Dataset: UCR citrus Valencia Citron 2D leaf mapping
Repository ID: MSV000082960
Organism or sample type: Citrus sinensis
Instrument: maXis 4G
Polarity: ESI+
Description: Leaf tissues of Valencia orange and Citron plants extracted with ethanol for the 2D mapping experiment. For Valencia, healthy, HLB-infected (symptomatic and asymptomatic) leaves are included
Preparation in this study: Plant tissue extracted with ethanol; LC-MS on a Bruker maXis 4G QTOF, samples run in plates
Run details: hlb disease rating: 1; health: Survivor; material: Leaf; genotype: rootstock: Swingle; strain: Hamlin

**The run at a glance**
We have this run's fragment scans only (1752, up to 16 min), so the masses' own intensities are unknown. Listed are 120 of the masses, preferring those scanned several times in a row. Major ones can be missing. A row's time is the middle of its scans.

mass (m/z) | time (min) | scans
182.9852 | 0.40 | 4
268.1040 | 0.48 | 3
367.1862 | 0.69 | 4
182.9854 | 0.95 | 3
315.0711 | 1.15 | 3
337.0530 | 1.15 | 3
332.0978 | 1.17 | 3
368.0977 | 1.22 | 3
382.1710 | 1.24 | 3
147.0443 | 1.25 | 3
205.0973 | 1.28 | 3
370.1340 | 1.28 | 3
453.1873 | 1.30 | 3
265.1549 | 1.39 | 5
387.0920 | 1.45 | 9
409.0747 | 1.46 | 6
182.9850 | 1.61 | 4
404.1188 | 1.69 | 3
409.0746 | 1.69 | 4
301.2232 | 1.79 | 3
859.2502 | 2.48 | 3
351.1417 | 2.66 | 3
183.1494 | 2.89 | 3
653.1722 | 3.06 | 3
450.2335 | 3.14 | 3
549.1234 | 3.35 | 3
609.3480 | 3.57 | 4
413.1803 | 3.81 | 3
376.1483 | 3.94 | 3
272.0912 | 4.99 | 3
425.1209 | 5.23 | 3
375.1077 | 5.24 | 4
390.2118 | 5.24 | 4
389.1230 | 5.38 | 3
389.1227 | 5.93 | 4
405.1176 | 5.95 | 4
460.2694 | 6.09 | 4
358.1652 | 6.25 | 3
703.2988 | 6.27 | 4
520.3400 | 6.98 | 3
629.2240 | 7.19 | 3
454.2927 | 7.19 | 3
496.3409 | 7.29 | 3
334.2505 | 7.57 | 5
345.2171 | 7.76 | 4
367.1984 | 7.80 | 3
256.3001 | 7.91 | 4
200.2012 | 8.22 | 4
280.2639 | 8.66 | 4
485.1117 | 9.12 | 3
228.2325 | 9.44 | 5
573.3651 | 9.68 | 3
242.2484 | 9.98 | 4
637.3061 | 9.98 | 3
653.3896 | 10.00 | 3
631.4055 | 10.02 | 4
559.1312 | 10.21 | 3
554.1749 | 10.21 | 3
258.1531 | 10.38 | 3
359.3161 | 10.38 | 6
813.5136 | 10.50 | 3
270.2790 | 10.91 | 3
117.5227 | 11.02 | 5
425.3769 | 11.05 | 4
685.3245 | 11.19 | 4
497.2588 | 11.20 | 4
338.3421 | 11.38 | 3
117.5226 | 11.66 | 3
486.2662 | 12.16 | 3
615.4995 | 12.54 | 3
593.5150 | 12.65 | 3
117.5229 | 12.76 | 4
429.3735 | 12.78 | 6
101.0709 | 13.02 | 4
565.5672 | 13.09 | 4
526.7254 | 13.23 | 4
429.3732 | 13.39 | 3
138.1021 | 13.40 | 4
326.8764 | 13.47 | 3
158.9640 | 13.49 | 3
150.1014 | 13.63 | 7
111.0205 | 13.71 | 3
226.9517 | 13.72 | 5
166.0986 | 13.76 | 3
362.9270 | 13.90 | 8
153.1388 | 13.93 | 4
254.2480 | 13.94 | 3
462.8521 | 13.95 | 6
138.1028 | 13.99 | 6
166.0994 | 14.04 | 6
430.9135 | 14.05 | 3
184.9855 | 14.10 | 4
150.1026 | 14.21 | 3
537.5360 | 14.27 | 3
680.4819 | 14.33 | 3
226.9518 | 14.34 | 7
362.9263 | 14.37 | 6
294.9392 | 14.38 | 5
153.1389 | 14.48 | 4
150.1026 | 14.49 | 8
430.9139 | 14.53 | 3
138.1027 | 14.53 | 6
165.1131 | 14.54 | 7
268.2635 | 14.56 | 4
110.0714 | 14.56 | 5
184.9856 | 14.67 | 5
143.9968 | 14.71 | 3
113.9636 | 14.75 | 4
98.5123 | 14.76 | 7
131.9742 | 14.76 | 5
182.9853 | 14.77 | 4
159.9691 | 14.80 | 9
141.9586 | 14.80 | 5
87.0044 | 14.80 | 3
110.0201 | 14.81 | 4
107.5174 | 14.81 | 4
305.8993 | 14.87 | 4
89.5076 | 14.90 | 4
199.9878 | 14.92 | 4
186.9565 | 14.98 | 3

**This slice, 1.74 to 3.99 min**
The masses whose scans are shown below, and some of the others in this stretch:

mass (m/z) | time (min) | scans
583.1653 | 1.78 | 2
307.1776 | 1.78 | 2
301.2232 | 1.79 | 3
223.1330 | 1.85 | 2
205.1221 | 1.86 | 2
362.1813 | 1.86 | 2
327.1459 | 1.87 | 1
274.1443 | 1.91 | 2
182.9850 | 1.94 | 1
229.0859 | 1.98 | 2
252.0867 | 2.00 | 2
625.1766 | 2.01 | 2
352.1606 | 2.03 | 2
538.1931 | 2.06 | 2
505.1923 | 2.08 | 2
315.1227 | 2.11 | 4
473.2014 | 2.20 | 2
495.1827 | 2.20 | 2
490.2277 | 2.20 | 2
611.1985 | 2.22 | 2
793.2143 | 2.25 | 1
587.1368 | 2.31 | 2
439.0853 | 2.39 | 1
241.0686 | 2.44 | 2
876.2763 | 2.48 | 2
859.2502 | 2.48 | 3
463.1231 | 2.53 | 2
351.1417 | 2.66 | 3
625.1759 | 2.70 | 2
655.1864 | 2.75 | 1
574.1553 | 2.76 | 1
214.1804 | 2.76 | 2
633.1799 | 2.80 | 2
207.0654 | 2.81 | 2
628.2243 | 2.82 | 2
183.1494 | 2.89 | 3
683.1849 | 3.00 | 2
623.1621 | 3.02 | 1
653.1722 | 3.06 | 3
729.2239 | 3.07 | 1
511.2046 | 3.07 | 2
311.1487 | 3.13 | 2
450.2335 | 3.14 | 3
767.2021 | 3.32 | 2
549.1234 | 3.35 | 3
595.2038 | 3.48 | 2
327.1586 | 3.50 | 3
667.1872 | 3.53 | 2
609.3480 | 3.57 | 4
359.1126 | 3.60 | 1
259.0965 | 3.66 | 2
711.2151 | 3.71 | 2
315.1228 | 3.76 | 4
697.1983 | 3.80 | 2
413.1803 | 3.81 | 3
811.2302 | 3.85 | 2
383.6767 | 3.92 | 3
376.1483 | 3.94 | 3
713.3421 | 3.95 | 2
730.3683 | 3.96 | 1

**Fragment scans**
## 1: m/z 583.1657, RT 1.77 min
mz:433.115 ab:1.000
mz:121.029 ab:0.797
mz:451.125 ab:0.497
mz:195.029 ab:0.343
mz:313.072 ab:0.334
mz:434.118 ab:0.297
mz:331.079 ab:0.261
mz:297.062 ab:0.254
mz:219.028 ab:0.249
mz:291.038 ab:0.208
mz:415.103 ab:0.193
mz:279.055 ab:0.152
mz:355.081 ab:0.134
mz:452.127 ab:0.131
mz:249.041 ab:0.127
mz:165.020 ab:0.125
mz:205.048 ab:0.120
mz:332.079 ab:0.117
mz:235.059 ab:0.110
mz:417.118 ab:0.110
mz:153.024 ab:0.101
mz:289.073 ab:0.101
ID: Likely formula C26H30O15 ([M+H]+, ion C26H31O15+). Estimated probability 0.80.
Peak formulas, by exact mass:
121.029 = C7H5O2+
195.029 = C9H7O5+
205.048 = C11H9O4+
219.028 = C11H7O5+
235.059 = C12H11O5+
249.041 = C12H9O6+
289.073 = C15H13O6+
297.062 = C13H13O8+
313.072 = C17H13O6+
331.079 = C17H15O7+
355.081 = C19H15O7+
415.103 = C21H19O9+
417.118 = C21H21O9+
451.125 = C21H23O11+

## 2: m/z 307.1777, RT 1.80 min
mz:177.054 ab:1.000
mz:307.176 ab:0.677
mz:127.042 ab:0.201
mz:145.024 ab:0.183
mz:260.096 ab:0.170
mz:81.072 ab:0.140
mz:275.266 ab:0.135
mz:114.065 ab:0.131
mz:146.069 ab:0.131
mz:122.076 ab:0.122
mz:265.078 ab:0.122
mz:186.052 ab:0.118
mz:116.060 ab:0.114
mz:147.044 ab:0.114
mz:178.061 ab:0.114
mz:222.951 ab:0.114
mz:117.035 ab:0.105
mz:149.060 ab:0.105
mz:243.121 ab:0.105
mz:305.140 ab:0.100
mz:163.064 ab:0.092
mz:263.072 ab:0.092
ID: [M+H]+ of C15H22N4O3; a weak lead is Feruloyl agmatine, COc1cc(C=CC(=O)NCCCCNC(=N)N)ccc1O or something close to it. Estimated probability 0.58.
Candidates for C15H22N4O3 [M+H]+, with the chance of each:
Feruloyl agmatine, COc1cc(C=CC(=O)NCCCCNC(=N)N)ccc1O: 0.43
other: 0.57
Peak formulas, by exact mass:
114.065 = C4H8N3O+
147.044 = C9H7O2+
149.060 = C9H9O2+
177.054 = C10H9O3+
178.061 = C8H8N3O2+
307.176 = C15H23N4O3+ (precursor)

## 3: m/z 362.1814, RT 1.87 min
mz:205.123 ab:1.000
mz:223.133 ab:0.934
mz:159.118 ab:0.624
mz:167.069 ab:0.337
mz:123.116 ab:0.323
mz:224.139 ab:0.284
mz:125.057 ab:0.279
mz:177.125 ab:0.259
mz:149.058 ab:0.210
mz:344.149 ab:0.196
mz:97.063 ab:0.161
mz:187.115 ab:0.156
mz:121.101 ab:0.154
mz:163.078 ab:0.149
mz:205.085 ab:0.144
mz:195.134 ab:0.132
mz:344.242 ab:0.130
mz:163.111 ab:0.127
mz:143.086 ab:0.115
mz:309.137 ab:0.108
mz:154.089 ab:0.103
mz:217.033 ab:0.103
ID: Likely formula C16H24O8 ([M+NH4]+, ion C16H28NO8+). Estimated probability 0.83.
Peak formulas, by exact mass:
97.063 = C6H9O+
121.101 = C9H13+
123.116 = C9H15+
143.086 = C11H11+
149.058 = C9H9O2+
159.118 = C12H15+
163.111 = C11H15O+
167.069 = C9H11O3+
205.123 = C13H17O2+
217.033 = C8H9O7+
223.133 = C13H19O3+

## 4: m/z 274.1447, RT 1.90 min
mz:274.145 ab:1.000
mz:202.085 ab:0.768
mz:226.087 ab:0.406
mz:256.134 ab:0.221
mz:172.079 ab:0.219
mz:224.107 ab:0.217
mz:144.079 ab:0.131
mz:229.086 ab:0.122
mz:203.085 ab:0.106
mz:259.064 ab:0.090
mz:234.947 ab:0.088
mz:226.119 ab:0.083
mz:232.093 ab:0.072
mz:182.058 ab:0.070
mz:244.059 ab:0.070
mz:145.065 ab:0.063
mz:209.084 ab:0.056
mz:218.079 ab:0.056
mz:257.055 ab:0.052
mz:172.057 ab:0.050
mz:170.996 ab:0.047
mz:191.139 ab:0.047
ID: Tentative composition C16H20NO3+. Estimated probability 0.83.
Candidates, with the chance of each:
Edulinine, COc1c(CC(O)C(C)(C)O)c(=O)n(C)c2ccccc12 as [M+H-H2O]+: 0.20
C=C(C)C(O)Cc1c(OC)c2ccccc2n(C)c1=O as [M+H]+: 0.04
other: 0.76
Peak formulas, by exact mass:
144.079 = C10H10N+
145.065 = C10H9O+
202.085 = C12H12NO2+ (C4H8O lost)
203.085 = C16H11+
224.107 = C15H14NO+
226.087 = C14H12NO2+
229.086 = C14H13O3+ (C2H7N lost)
256.134 = C16H18NO2+ (H2O lost)
274.145 = C16H20NO3+ (precursor)

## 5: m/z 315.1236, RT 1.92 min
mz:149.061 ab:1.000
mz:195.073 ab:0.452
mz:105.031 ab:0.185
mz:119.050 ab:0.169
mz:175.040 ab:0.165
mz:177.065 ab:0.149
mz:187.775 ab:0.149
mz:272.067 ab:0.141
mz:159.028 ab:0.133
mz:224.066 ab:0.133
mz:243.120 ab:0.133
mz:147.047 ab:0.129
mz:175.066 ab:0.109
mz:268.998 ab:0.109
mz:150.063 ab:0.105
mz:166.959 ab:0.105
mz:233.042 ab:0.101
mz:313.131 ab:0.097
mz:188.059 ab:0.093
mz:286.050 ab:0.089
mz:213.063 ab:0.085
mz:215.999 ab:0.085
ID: Tentative composition C18H19O5+.

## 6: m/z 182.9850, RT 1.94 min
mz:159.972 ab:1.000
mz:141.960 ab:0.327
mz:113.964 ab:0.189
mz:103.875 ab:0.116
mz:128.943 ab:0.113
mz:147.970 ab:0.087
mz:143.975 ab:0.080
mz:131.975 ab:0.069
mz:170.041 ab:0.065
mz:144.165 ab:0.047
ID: Reads as inorganic or metal-containing ion. Estimated probability 0.80.

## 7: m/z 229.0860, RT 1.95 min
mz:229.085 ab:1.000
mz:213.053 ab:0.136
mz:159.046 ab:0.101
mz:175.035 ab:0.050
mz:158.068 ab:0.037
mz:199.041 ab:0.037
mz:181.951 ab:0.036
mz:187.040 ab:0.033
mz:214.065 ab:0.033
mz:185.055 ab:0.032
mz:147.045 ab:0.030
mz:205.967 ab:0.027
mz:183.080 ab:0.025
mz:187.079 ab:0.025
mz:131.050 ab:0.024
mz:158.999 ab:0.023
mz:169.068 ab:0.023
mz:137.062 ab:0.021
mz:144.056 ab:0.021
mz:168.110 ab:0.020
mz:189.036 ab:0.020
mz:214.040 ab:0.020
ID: Ion formula C14H13O3+; adduct and structure open.

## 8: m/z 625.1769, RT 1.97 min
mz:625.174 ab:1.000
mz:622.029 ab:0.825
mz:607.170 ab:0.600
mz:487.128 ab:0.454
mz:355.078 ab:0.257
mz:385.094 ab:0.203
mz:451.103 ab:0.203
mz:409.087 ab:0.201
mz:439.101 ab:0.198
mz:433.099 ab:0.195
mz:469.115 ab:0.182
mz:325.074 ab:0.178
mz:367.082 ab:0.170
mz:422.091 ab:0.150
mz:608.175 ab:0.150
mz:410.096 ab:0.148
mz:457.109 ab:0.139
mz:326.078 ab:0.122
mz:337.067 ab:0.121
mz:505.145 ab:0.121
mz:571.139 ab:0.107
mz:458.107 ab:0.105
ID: Ion formula C28H33O16+; adduct and structure open. A better scan would help confirm this. Estimated probability 0.97.
Peak formulas, by exact mass:
325.074 = C11H17O11+
355.078 = C19H15O7+
367.082 = C20H15O7+
385.094 = C20H17O8+
433.099 = C17H21O13+
457.109 = C23H21O10+
469.115 = C17H25O15+
487.128 = C17H27O16+
571.139 = C28H27O13+ (3 H2O lost)
607.170 = C28H31O15+ (H2O lost)
625.174 = C28H33O16+ (precursor)

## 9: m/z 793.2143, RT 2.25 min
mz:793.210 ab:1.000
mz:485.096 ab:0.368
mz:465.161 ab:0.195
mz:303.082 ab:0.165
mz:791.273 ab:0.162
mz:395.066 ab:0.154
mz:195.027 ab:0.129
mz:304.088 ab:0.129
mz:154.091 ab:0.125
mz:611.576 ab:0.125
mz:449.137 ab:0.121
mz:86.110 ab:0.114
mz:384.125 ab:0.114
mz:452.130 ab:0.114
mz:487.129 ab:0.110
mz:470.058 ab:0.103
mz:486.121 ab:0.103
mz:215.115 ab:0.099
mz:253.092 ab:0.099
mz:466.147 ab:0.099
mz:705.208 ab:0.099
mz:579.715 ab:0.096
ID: Likely formula C34H42O20 ([M+Na]+, ion C34H42NaO20+). Another ion of the same compound would help confirm this. Estimated probability 0.80.
Peak formulas, by exact mass:
253.092 = C9H17O8+
705.208 = C33H37O17+
793.210 = C34H42NaO20+ (precursor)

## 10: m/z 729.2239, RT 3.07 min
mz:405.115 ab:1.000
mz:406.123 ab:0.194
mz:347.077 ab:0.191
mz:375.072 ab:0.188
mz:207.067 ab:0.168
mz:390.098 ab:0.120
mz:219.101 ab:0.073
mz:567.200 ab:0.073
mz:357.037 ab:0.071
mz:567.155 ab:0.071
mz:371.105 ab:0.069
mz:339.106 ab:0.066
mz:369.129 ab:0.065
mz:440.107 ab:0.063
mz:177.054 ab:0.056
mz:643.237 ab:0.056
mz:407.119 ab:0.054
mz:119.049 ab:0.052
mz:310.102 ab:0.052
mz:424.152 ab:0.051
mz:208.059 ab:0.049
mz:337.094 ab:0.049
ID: Tentative composition C32H41O19+. Estimated probability 0.60.
Peak formulas, by exact mass:
119.049 = C8H7O+
177.054 = C10H9O3+
207.067 = C11H11O4+
219.101 = C13H15O3+
337.094 = C16H17O8+
339.106 = C16H19O8+
347.077 = C17H15O8+
369.129 = C28H17O+
371.105 = C27H15O2+
375.072 = C18H15O9+
405.115 = C20H21O9+
567.155 = C22H31O17+

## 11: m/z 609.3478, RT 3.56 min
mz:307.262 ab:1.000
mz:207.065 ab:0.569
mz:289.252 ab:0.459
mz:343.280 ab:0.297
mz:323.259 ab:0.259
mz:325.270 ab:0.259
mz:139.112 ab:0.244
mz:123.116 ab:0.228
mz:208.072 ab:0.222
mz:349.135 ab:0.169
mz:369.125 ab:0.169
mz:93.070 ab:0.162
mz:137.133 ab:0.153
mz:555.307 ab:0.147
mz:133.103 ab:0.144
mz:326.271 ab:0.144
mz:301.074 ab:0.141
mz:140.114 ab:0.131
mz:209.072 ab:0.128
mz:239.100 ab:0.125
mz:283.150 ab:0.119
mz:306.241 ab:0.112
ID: Tentative composition C29H53O13+. Another ion of the same compound would help confirm this. Estimated probability 0.62.
Peak formulas, by exact mass:
93.070 = C7H9+
123.116 = C9H15+
137.133 = C10H17+
139.112 = C9H15O+
207.065 = C11H11O4+
283.150 = C22H19+
289.252 = C20H33O+
301.074 = C9H17O11+
307.262 = C20H35O2+
323.259 = C20H35O3+
325.270 = C20H37O3+
349.135 = C11H25O12+

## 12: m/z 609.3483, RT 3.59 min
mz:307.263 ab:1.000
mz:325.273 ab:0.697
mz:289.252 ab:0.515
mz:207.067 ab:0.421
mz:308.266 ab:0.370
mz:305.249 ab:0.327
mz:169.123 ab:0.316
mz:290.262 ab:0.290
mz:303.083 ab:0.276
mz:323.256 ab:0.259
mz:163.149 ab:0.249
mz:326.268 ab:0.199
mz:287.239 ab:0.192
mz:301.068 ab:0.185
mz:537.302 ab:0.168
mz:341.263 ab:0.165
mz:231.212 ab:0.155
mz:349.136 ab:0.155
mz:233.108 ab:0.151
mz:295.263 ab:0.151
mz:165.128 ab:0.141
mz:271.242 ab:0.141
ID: Tentative composition C29H53O13+. Another ion of the same compound would help confirm this. Estimated probability 0.60.
Peak formulas, by exact mass:
163.149 = C12H19+
165.128 = C11H17O+
169.123 = C10H17O2+
231.212 = C17H27+
271.242 = C20H31+
289.252 = C20H33O+
295.263 = C19H35O2+
301.068 = C16H13O6+
305.249 = C20H33O2+
307.263 = C20H35O2+
323.256 = C20H35O3+
325.273 = C20H37O3+
349.136 = C11H25O12+
537.302 = C29H45O9+

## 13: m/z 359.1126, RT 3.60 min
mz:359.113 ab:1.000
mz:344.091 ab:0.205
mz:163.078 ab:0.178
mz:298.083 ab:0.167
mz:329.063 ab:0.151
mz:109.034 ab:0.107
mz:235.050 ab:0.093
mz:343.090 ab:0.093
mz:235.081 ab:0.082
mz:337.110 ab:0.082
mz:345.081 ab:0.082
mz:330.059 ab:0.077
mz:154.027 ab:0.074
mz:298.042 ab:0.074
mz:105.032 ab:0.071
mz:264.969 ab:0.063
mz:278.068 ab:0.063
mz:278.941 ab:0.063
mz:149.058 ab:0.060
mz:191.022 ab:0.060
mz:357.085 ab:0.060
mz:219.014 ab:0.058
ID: Tentative composition C19H19O7+.

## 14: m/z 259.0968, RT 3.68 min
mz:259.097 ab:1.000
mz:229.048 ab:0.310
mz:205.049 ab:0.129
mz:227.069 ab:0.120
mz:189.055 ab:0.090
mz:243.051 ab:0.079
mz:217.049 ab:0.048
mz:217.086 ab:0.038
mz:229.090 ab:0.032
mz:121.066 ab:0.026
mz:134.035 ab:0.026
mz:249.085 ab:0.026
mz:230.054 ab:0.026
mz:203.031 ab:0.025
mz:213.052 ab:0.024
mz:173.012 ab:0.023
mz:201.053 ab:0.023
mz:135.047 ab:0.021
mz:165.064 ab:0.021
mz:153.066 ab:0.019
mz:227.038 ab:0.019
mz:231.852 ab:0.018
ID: Likely formula C15H14O4 ([M+H]+, ion C15H15O4+). Estimated probability 0.85.
Candidates for C15H14O4 [M+H]+, with the chance of each:
Xanthoxyletin, COc1c2c(cc3oc(=O)ccc13)OC(C)(C)C=C2: 0.24
5-Methoxyseselin, COc1cc2c(c3oc(=O)ccc13)C=CC(C)(C)O2: 0.07
other: 0.69
Peak formulas, by exact mass:
121.066 = C8H9O+
189.055 = C11H9O3+ (C4H6O lost)
201.053 = C12H9O3+ (C3H6O lost)
205.049 = C11H9O4+ (C4H6 lost)
217.049 = C12H9O4+ (C3H6 lost)
217.086 = C13H13O3+ (C2H2O lost)
227.069 = C14H11O3+ (CH4O lost)
229.048 = C13H9O4+ (C2H6 lost)
259.097 = C15H15O4+ (precursor)

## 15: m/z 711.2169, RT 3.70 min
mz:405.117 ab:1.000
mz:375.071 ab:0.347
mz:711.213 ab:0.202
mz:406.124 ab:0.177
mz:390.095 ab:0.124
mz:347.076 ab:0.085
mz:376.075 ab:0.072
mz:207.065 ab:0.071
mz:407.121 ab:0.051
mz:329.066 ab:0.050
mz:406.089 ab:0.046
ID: Likely formula C32H38O18 ([M+H]+, ion C32H39O18+). Estimated probability 0.83.
Peak formulas, by exact mass:
207.065 = C11H11O4+
329.066 = C17H13O7+
347.076 = C17H15O8+
375.071 = C18H15O9+
405.117 = C20H21O9+
407.121 = C16H23O12+
711.213 = C32H39O18+ (precursor)

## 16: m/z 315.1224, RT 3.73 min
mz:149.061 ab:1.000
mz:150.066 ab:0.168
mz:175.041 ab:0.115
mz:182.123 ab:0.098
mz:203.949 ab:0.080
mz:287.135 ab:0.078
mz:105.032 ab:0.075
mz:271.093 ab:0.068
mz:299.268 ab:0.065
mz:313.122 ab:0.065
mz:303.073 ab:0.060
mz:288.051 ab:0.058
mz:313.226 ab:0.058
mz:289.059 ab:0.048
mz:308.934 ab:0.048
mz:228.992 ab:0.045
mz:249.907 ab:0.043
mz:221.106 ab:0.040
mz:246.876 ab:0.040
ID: Tentatively Diethylene glycol dibenzoate, O=C(OCCOCCOC(=O)c1ccccc1)c1ccccc1 (C18H18O5, [M+H]+). Estimated probability 0.56.
Candidates for C18H18O5 [M+H]+, with the chance of each:
Diethylene glycol dibenzoate, O=C(OCCOCCOC(=O)c1ccccc1)c1ccccc1: 0.56
other: 0.44
Peak formulas, by exact mass:
105.032 = C7H5O+
149.061 = C9H9O2+

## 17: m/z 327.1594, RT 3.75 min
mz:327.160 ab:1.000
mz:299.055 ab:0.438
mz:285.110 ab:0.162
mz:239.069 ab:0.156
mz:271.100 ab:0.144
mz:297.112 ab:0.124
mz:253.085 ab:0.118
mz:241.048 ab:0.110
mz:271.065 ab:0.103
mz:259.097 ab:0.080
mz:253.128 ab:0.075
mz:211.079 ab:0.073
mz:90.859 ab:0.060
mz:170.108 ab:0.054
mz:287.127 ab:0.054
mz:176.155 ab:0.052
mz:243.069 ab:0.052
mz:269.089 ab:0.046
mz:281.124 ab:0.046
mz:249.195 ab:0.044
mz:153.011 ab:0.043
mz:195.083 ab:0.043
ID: Tentative composition C20H23O4+.

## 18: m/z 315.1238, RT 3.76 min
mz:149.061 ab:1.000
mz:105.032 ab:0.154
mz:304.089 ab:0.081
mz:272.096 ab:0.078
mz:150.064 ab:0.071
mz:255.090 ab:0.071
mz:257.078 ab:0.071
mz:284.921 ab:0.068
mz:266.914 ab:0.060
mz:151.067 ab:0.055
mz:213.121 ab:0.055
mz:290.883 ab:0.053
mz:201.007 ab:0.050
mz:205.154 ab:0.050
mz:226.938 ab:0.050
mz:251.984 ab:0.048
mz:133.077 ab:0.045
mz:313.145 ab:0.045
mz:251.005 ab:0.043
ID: Tentative composition C18H19O5+. A better scan would help confirm this.

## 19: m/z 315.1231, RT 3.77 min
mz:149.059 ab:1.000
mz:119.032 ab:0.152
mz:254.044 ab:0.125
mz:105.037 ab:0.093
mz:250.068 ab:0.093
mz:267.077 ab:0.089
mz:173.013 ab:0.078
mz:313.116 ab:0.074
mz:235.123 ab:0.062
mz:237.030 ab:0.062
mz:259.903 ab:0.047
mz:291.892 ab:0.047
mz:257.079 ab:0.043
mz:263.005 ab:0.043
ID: Tentatively Diethylene glycol dibenzoate, O=C(OCCOCCOC(=O)c1ccccc1)c1ccccc1 (C18H18O5, [M+H]+). Estimated probability 0.56.
Candidates for C18H18O5 [M+H]+, with the chance of each:
Diethylene glycol dibenzoate, O=C(OCCOCCOC(=O)c1ccccc1)c1ccccc1: 0.56
other: 0.44
Peak formulas, by exact mass:
149.059 = C9H9O2+
257.079 = C15H13O4+ (C3H6O lost)

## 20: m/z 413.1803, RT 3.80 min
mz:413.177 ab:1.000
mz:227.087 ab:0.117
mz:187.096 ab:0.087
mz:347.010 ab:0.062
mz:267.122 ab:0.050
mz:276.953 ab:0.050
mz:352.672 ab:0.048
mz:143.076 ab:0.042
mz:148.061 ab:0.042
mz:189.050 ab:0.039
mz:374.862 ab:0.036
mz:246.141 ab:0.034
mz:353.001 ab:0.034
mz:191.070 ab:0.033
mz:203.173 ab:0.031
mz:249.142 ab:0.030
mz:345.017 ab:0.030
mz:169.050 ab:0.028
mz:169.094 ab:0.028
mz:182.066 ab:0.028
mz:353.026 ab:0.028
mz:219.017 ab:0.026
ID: Ion formula C18H30NaO9+; adduct and structure open. A better scan would help confirm this.

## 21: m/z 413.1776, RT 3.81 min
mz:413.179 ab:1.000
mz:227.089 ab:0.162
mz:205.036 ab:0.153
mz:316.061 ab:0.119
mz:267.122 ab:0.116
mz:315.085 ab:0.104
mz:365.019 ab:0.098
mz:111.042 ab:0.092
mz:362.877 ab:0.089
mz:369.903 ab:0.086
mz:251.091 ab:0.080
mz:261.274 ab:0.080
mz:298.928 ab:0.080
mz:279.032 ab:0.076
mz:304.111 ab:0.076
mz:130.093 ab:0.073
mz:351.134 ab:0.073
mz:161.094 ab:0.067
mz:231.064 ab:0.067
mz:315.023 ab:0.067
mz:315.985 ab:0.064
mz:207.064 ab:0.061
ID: Ion formula C18H30NaO9+; adduct and structure open. A better scan would help confirm this.

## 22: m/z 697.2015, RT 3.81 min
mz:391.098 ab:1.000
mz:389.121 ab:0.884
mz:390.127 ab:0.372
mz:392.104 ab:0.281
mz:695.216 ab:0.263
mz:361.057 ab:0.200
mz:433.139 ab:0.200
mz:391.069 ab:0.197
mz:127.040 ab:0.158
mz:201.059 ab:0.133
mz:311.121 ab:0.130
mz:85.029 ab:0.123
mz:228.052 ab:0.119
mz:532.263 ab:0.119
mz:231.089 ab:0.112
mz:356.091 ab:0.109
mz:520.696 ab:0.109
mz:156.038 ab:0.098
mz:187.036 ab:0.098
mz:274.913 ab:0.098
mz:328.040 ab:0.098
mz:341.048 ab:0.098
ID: Ion formula C31H37O18+; adduct and structure open. A better scan would help confirm this.

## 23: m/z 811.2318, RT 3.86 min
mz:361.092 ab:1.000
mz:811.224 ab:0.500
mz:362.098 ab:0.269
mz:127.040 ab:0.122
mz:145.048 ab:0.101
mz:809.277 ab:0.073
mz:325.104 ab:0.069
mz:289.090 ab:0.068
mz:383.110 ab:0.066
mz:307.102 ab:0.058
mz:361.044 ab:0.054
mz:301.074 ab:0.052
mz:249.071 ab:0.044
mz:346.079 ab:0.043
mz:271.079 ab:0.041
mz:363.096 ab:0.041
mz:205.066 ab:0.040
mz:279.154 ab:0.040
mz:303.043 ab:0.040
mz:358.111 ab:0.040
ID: Tentative composition C36H43O21+. A better scan would help confirm this. Estimated probability 0.79.
Peak formulas, by exact mass:
127.040 = C6H7O3+
145.048 = C6H9O4+
205.066 = C15H9O+
271.079 = C12H15O7+
289.090 = C12H17O8+
301.074 = C9H17O11+
307.102 = C12H19O9+
361.092 = C18H17O8+
383.110 = C21H19O7+
811.224 = C36H43O21+ (precursor)

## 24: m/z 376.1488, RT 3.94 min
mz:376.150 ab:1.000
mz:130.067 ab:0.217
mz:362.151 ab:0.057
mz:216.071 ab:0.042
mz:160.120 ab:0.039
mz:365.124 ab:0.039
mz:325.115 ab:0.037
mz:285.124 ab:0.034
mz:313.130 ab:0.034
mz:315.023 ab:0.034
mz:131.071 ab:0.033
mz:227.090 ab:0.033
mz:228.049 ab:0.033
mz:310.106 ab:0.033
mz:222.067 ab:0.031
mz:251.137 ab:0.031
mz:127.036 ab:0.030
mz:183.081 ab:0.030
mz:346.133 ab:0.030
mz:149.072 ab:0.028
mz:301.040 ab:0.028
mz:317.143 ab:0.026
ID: Tentative composition C22H22N3OS+. A better scan would help confirm this.

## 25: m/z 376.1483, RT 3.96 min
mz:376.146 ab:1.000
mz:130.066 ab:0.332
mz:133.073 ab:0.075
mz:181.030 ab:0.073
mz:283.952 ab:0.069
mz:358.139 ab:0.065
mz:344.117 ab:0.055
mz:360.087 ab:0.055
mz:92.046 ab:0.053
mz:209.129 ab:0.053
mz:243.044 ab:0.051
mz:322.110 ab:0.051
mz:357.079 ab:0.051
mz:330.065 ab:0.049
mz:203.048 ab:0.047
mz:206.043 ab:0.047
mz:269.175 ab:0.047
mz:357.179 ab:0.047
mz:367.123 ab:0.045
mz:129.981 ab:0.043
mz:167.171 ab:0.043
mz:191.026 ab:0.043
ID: Tentative composition C22H22N3OS+. A better scan would help confirm this.

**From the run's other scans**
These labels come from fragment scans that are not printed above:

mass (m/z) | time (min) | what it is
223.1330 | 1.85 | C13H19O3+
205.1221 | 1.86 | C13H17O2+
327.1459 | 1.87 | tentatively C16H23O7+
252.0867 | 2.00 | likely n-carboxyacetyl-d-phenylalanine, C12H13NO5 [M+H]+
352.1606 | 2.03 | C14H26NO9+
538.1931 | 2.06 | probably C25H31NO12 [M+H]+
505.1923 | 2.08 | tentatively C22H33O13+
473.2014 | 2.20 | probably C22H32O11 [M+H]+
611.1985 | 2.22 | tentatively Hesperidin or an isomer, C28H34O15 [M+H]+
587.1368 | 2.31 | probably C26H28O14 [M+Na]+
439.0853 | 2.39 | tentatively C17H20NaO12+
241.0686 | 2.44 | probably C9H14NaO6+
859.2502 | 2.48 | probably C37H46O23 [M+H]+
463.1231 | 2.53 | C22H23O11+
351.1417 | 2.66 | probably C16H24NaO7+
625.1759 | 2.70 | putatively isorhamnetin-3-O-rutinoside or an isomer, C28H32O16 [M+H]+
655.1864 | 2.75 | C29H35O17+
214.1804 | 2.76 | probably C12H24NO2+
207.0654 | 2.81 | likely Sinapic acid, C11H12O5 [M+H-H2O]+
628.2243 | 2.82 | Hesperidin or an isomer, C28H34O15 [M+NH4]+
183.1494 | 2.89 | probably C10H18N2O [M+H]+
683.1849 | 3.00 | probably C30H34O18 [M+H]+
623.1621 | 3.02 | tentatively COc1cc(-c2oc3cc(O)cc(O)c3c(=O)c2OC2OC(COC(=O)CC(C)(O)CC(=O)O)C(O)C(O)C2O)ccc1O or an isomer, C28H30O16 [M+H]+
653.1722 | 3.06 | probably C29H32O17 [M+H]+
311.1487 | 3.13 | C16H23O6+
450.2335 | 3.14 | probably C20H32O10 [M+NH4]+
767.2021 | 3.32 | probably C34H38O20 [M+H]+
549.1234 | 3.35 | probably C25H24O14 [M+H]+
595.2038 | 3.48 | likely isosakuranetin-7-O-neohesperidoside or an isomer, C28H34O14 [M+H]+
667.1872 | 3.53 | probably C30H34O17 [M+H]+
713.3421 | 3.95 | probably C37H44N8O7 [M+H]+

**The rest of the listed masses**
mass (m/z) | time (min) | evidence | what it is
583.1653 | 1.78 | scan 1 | probably C26H30O15 [M+H]+
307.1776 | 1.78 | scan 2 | tentatively Feruloyl agmatine or an isomer, C15H22N4O3 [M+H]+
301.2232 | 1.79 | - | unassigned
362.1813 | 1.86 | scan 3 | probably C16H24O8 [M+NH4]+
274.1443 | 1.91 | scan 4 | tentatively C16H20NO3+
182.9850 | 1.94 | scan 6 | probably an inorganic or metal-containing ion
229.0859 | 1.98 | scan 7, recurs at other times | probably C14H13O3+ (perhaps background, or a peak's tail)
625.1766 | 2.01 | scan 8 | probably C28H33O16+
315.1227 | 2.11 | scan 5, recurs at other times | tentatively C18H19O5+ (perhaps background, or a peak's tail)
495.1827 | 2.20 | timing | probably [M+Na]+ of the molecule that gives 473.2014 (C22H32O11)
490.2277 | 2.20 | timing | probably [M+NH4]+ of the molecule that gives 473.2014 (C22H32O11)
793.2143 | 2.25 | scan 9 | probably C34H42O20 [M+Na]+
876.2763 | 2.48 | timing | probably [M+NH4]+ of the molecule that gives 859.2502 (C37H46O23)
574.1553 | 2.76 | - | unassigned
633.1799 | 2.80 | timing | probably [M+Na]+ of the molecule that gives 628.2243 (Hesperidin or an isomer)
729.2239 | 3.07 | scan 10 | tentatively C32H41O19+
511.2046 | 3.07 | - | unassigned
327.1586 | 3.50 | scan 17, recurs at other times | tentatively C20H23O4+ (perhaps background, or a peak's tail)
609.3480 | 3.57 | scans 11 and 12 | tentatively C29H53O13+
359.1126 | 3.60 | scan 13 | tentatively C19H19O7+
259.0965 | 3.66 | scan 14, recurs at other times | probably C15H14O4 [M+H]+ (perhaps background, or a peak's tail)
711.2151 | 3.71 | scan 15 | probably C32H38O18 [M+H]+
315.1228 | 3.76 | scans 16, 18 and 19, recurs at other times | tentatively Diethylene glycol dibenzoate, C18H18O5 [M+H]+, usually a lab contaminant (perhaps background, or a peak's tail)
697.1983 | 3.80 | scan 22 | probably C31H37O18+
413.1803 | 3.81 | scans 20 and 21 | probably C18H30NaO9+
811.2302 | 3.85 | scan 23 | tentatively C36H43O21+
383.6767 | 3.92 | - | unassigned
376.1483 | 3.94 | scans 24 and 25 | tentatively C22H22N3OS+
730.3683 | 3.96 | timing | probably [M+NH4]+ of the molecule that gives 713.3421 (C37H44N8O7)

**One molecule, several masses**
- At 2.20 min, 3 masses probably come from one molecule, C22H32O11: 473.2014 [M+H]+, 495.1827 [M+Na]+ and 490.2277 [M+NH4]+.
- At 2.48 min, 2 masses probably come from one molecule, C37H46O23: 859.2502 [M+H]+ and 876.2763 [M+NH4]+.
- At 2.82 min, 2 masses probably come from one molecule, Hesperidin or an isomer (C28H34O15): 628.2243 [M+NH4]+ and 633.1799 [M+Na]+.
- At 3.95 min, 2 masses probably come from one molecule, C37H44N8O7: 713.3421 [M+H]+ and 730.3683 [M+NH4]+.